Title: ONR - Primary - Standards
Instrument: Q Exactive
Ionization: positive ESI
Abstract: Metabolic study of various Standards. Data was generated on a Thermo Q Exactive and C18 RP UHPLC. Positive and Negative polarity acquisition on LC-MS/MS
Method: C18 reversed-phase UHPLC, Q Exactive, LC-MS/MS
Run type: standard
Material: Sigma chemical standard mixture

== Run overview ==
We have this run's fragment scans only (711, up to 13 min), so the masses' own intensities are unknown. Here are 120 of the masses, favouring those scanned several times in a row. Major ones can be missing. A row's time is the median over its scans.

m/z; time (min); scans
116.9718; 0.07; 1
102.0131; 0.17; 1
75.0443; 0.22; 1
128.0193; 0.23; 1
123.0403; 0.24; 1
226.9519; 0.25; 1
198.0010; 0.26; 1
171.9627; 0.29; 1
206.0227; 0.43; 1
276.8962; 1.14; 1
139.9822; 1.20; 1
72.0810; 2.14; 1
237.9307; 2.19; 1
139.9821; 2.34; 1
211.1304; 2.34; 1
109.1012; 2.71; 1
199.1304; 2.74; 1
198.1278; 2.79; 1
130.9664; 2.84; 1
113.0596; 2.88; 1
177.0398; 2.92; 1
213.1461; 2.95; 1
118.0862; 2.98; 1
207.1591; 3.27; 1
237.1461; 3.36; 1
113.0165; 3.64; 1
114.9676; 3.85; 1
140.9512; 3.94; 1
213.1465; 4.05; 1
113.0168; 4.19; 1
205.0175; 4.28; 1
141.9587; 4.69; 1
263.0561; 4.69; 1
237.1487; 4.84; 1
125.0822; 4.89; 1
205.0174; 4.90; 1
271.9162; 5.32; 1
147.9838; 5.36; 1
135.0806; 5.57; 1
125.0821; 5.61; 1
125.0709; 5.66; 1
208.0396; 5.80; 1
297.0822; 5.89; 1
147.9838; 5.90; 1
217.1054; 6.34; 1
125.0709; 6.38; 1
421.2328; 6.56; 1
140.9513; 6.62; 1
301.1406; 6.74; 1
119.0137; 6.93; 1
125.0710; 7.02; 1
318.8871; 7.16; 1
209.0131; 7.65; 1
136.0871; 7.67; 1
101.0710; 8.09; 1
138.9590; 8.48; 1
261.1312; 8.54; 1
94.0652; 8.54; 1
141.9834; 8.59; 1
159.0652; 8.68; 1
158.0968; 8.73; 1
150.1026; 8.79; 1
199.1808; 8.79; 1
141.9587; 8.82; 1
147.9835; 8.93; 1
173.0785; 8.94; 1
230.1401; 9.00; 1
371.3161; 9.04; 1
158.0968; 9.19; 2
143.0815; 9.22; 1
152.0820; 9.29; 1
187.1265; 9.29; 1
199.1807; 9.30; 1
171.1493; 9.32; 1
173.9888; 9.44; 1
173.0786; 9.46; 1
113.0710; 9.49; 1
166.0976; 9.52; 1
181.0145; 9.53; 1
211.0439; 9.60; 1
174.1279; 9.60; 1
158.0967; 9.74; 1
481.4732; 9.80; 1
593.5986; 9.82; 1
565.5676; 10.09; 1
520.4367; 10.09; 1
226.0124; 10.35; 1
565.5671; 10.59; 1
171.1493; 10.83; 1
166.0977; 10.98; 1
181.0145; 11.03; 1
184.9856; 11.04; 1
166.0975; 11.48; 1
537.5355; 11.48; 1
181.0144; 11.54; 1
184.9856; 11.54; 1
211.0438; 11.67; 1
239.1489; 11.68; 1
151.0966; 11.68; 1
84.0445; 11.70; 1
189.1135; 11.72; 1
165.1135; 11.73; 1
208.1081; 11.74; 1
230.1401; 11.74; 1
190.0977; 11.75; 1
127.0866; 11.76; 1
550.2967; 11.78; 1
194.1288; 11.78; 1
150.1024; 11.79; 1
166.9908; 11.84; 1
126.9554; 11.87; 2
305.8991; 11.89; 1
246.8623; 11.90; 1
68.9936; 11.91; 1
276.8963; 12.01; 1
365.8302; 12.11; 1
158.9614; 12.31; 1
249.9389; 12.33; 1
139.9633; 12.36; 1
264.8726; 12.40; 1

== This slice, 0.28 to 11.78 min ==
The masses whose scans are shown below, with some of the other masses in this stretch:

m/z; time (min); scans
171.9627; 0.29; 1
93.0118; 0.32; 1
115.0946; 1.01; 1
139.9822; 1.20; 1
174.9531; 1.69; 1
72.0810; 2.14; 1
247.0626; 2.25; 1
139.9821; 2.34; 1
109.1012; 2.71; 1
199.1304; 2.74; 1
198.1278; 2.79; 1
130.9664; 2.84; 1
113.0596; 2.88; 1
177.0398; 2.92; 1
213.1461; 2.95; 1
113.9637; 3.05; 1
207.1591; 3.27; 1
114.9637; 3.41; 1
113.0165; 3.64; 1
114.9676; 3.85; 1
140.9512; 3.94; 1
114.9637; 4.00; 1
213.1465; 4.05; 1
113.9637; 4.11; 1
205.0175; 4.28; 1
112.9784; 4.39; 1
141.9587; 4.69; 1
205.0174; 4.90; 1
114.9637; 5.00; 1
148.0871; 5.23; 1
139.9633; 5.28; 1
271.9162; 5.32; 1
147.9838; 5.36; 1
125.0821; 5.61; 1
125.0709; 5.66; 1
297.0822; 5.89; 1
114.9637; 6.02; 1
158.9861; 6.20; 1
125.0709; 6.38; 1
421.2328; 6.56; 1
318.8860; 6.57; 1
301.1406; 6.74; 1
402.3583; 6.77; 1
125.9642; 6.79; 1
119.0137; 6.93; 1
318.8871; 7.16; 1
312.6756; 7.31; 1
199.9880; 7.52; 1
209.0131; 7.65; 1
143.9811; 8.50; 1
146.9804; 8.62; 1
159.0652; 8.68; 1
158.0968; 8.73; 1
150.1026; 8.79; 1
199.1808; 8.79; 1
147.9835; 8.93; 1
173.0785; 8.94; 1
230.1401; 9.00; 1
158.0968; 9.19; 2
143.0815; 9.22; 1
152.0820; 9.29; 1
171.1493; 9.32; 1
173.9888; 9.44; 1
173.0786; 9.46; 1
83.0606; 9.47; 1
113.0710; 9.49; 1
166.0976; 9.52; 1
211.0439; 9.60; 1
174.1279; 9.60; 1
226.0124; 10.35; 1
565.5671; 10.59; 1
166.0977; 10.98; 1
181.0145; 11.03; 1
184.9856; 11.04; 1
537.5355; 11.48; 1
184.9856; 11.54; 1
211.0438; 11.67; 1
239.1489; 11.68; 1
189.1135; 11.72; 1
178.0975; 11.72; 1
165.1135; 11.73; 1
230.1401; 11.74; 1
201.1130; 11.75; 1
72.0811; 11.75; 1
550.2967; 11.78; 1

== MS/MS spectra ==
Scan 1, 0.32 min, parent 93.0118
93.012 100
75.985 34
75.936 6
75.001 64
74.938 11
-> Likely formula CH4N2OS ([M+H]+, ion CH5N2OS+). Confidence 0.96.
Candidates for CH4N2OS [M+H]+, with the chance of each:
- hydroxy carbamimidothioate, N=C(N)SO: 0.46
- sulfinylmethanediamine, NC(N)=S=O: 0.04
- sulfanyl carbamimidate, N=C(N)OS: 0.03
- none of these: 0.47
Peak assignments:
- 93.012: precursor
- 75.985: CH2NOS+ (loss of NH3)

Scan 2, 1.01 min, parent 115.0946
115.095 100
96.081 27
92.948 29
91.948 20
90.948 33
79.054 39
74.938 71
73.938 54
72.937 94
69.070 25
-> No formula scored well. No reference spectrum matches.

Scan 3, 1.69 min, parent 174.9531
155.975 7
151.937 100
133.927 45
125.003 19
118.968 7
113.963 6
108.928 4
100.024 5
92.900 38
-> Likely inorganic or metal-containing ion. Confidence 0.80.

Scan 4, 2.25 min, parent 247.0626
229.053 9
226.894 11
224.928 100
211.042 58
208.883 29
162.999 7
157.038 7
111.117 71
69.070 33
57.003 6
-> Precursor loses 2 H2O to 211.042. No formula scored well. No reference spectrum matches.

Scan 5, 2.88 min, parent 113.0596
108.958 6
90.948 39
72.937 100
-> Best ion formula, uncertain: C6H9O2+. Much of the strong signal is not assigned to this ion.

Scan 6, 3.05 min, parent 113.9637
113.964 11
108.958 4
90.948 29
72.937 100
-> Probably not a sample metabolite as such: iron adduct ion, FeC2H4NO+. Confidence 0.96.

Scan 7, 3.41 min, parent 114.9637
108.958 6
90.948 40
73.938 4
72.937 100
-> Likely inorganic or metal-containing ion. Confidence 0.80.

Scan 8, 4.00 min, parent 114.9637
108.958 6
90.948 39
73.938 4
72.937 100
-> Likely inorganic or metal-containing ion. Confidence 0.80.

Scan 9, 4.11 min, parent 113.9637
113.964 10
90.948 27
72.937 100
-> Probably not a sample metabolite as such: iron adduct ion, FeC2H4NO+. Confidence 0.96.

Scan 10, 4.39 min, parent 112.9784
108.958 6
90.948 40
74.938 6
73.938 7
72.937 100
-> Likely inorganic or metal-containing ion. Confidence 0.80.

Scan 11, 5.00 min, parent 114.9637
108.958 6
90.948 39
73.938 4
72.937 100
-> Likely inorganic or metal-containing ion. Confidence 0.80.

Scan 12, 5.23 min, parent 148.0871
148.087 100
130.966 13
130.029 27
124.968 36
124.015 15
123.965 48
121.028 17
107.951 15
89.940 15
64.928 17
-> Best ion formula, uncertain: C8H10N3+. The call may need more than this one scan. Much of the strong signal is not assigned to this ion.

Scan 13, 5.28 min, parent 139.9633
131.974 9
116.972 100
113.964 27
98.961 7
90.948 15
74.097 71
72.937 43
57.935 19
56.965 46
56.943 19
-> Likely inorganic or metal-containing ion. Confidence 0.80.

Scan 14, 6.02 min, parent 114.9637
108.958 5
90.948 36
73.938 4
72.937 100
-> Likely inorganic or metal-containing ion. Confidence 0.80.

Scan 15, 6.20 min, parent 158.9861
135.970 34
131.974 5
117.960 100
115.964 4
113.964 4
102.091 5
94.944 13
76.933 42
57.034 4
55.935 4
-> Likely inorganic or metal-containing ion. Confidence 0.80.

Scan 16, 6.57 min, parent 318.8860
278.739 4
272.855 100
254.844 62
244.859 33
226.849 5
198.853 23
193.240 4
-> Likely inorganic or metal-containing ion. Confidence 0.80.

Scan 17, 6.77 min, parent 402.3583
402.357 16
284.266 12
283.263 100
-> The ion is C23H48NO4+. Confidence 0.93.
Peak assignments:
- 402.357: precursor
- 283.263: C18H35O2+ (loss of C5H13NO2)

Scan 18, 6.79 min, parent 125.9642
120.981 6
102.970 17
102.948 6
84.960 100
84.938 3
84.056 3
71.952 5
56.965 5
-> Likely inorganic or metal-containing ion. Confidence 0.80.

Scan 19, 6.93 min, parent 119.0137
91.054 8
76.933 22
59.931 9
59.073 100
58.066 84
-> No formula scored well. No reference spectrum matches.

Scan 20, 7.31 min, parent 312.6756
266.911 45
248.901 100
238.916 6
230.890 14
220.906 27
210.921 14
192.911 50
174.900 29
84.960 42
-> Likely inorganic or metal-containing ion. Confidence 0.80.

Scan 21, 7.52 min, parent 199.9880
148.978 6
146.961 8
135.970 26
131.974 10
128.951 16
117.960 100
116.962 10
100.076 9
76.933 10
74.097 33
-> Likely inorganic or metal-containing ion. Confidence 0.80.

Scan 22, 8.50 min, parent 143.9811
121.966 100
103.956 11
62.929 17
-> Likely inorganic or metal-containing ion. Confidence 0.80.

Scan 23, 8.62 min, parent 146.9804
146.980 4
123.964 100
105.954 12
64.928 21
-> Probably not a sample metabolite as such: magnesium adduct ion, MgC2H4N2O2Cl+. Confidence 0.69.

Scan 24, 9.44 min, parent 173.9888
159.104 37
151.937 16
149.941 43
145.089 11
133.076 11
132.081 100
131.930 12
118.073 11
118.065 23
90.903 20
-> Likely inorganic or metal-containing ion. Confidence 0.80.

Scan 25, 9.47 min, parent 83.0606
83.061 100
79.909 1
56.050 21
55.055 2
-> Likely formula C4H6N2 ([M+H]+, ion C4H7N2+). Confidence 0.98.
Candidates for C4H6N2 [M+H]+, with the chance of each:
- Fomepizole, Cc1cn[nH]c1: 0.21
- 1-Methylimidazole, Cn1ccnc1: 0.18
- 2-Methylimidazole, Cc1ncc[nH]1: 0.10
- none of these: 0.51
Peak assignments:
- 83.061: precursor
- 56.050: C3H6N+ (loss of HCN)

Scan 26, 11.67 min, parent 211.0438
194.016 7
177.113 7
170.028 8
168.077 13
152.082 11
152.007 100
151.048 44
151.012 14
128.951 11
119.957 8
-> Candidate ion formulas, none certain: C5H8N4NaO4+ 0.08. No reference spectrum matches.

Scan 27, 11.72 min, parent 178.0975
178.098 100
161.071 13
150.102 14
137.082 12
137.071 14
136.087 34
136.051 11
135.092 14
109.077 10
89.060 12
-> The ion is C9H12N3O+. Confidence 0.97.
Peak assignments:
- 178.098: precursor
- 161.071: C9H9N2O+ (loss of NH3)
- 150.102: C8H12N3+ (loss of CO)
- 137.071: C7H9N2O+ (loss of C2H3N)
- 136.087: C7H10N3+ (loss of C2H2O)
- 136.051: C6H6N3O+ (loss of C3H6)
- 135.092: C8H11N2+ (loss of HNCO)
- 109.077: C6H9N2+ (loss of C3H3NO)

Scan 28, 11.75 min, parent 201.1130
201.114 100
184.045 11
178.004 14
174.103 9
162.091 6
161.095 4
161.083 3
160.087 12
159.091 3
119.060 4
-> Best ion formula, uncertain: C11H13N4+. Confidence 0.65.
Peak assignments:
- 201.114: precursor
- 174.103: C10H12N3+ (loss of HCN)
- 162.091: C8H10N4+•
- 161.095: C9H11N3+•
- 161.083: C8H9N4+ (loss of C3H4)
- 160.087: C9H10N3+ (loss of C2H3N)
- 159.091: C10H11N2+ (loss of CH2N2)
- 119.060: C7H7N2+ (loss of C4H6N2)

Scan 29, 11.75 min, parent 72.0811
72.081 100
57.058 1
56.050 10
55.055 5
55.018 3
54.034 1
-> Likely formula C4H9N ([M+H]+, ion C4H10N+). Confidence 0.91.
Candidates for C4H9N [M+H]+, with the chance of each:
- Pyrrolidine, C1CCNC1: 0.43
- 3-Buten-1-amine, C=CCCN: 0.08
- cyclopropyl(methanidyl)azanium, [CH2-][NH2+]C1CC1: 0.03
- none of these: 0.46
Peak assignments:
- 72.081: precursor
- 56.050: C3H6N+ (loss of CH4)
- 55.055: C4H7+ (loss of NH3)

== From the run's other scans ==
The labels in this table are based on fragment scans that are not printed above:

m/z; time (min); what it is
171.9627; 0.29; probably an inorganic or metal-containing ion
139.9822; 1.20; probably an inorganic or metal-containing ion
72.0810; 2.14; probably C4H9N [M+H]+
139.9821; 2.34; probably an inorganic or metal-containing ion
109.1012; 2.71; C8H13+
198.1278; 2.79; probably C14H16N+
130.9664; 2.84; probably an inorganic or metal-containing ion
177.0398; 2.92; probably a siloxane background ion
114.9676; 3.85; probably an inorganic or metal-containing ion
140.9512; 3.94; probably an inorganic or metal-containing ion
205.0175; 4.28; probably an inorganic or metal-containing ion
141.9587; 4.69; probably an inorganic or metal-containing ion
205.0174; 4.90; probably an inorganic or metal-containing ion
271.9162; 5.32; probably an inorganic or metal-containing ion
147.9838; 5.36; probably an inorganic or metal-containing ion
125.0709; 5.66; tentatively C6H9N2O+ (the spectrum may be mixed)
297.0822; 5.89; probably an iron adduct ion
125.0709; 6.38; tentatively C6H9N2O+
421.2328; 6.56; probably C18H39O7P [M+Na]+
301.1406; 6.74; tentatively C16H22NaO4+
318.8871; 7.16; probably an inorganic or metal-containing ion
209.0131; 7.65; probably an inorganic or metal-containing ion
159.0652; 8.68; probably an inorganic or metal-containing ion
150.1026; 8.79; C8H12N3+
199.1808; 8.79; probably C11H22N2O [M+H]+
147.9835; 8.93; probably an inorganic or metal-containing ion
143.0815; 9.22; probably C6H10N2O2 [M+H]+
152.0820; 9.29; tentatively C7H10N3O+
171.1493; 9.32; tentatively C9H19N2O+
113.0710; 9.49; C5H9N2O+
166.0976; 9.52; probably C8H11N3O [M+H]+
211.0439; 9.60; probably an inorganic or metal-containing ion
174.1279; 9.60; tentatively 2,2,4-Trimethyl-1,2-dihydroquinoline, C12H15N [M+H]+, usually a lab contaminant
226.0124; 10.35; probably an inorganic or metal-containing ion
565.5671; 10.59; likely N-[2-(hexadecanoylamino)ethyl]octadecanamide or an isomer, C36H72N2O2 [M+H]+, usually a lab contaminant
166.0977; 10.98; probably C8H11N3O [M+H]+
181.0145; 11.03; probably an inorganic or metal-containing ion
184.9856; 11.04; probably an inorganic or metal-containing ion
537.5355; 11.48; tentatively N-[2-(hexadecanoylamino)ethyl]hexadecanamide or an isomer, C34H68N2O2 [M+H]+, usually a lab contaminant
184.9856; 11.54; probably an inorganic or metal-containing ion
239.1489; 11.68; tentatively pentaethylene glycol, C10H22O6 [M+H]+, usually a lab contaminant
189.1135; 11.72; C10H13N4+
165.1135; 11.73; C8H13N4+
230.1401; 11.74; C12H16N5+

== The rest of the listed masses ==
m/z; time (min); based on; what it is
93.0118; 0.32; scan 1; probably CH4N2OS [M+H]+
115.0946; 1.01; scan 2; not assigned
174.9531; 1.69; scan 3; probably an inorganic or metal-containing ion
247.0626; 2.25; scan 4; not assigned
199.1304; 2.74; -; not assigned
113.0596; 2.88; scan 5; tentatively C6H9O2+ (the spectrum may be mixed)
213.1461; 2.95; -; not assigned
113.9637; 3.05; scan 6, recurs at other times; probably an iron adduct ion (perhaps background, or a peak's tail)
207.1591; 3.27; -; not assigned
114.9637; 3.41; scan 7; probably an inorganic or metal-containing ion
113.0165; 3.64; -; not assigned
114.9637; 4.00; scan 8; probably an inorganic or metal-containing ion
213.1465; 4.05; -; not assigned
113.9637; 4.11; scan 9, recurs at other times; probably an iron adduct ion (perhaps background, or a peak's tail)
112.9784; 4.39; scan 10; probably an inorganic or metal-containing ion
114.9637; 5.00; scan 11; probably an inorganic or metal-containing ion
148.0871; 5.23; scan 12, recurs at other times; tentatively C8H10N3+ (the spectrum may be mixed) (perhaps background, or a peak's tail)
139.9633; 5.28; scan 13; probably an inorganic or metal-containing ion
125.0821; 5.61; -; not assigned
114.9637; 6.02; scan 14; probably an inorganic or metal-containing ion
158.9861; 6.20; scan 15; probably an inorganic or metal-containing ion
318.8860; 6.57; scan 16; probably an inorganic or metal-containing ion
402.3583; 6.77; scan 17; C23H48NO4+
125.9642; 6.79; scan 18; probably an inorganic or metal-containing ion
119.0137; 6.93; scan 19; not assigned
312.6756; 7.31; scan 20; probably an inorganic or metal-containing ion
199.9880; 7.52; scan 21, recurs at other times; probably an inorganic or metal-containing ion (perhaps background, or a peak's tail)
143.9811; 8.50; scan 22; probably an inorganic or metal-containing ion
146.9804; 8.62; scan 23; probably a magnesium adduct ion
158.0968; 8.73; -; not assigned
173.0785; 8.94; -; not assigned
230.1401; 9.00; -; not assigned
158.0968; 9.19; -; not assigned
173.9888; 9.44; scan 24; probably an inorganic or metal-containing ion
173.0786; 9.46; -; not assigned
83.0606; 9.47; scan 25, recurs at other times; probably C4H6N2 [M+H]+ (perhaps background, or a peak's tail)
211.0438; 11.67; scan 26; not assigned
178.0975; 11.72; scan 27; C9H12N3O+
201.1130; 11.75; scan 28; tentatively C11H13N4+
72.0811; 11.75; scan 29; probably C4H9N [M+H]+
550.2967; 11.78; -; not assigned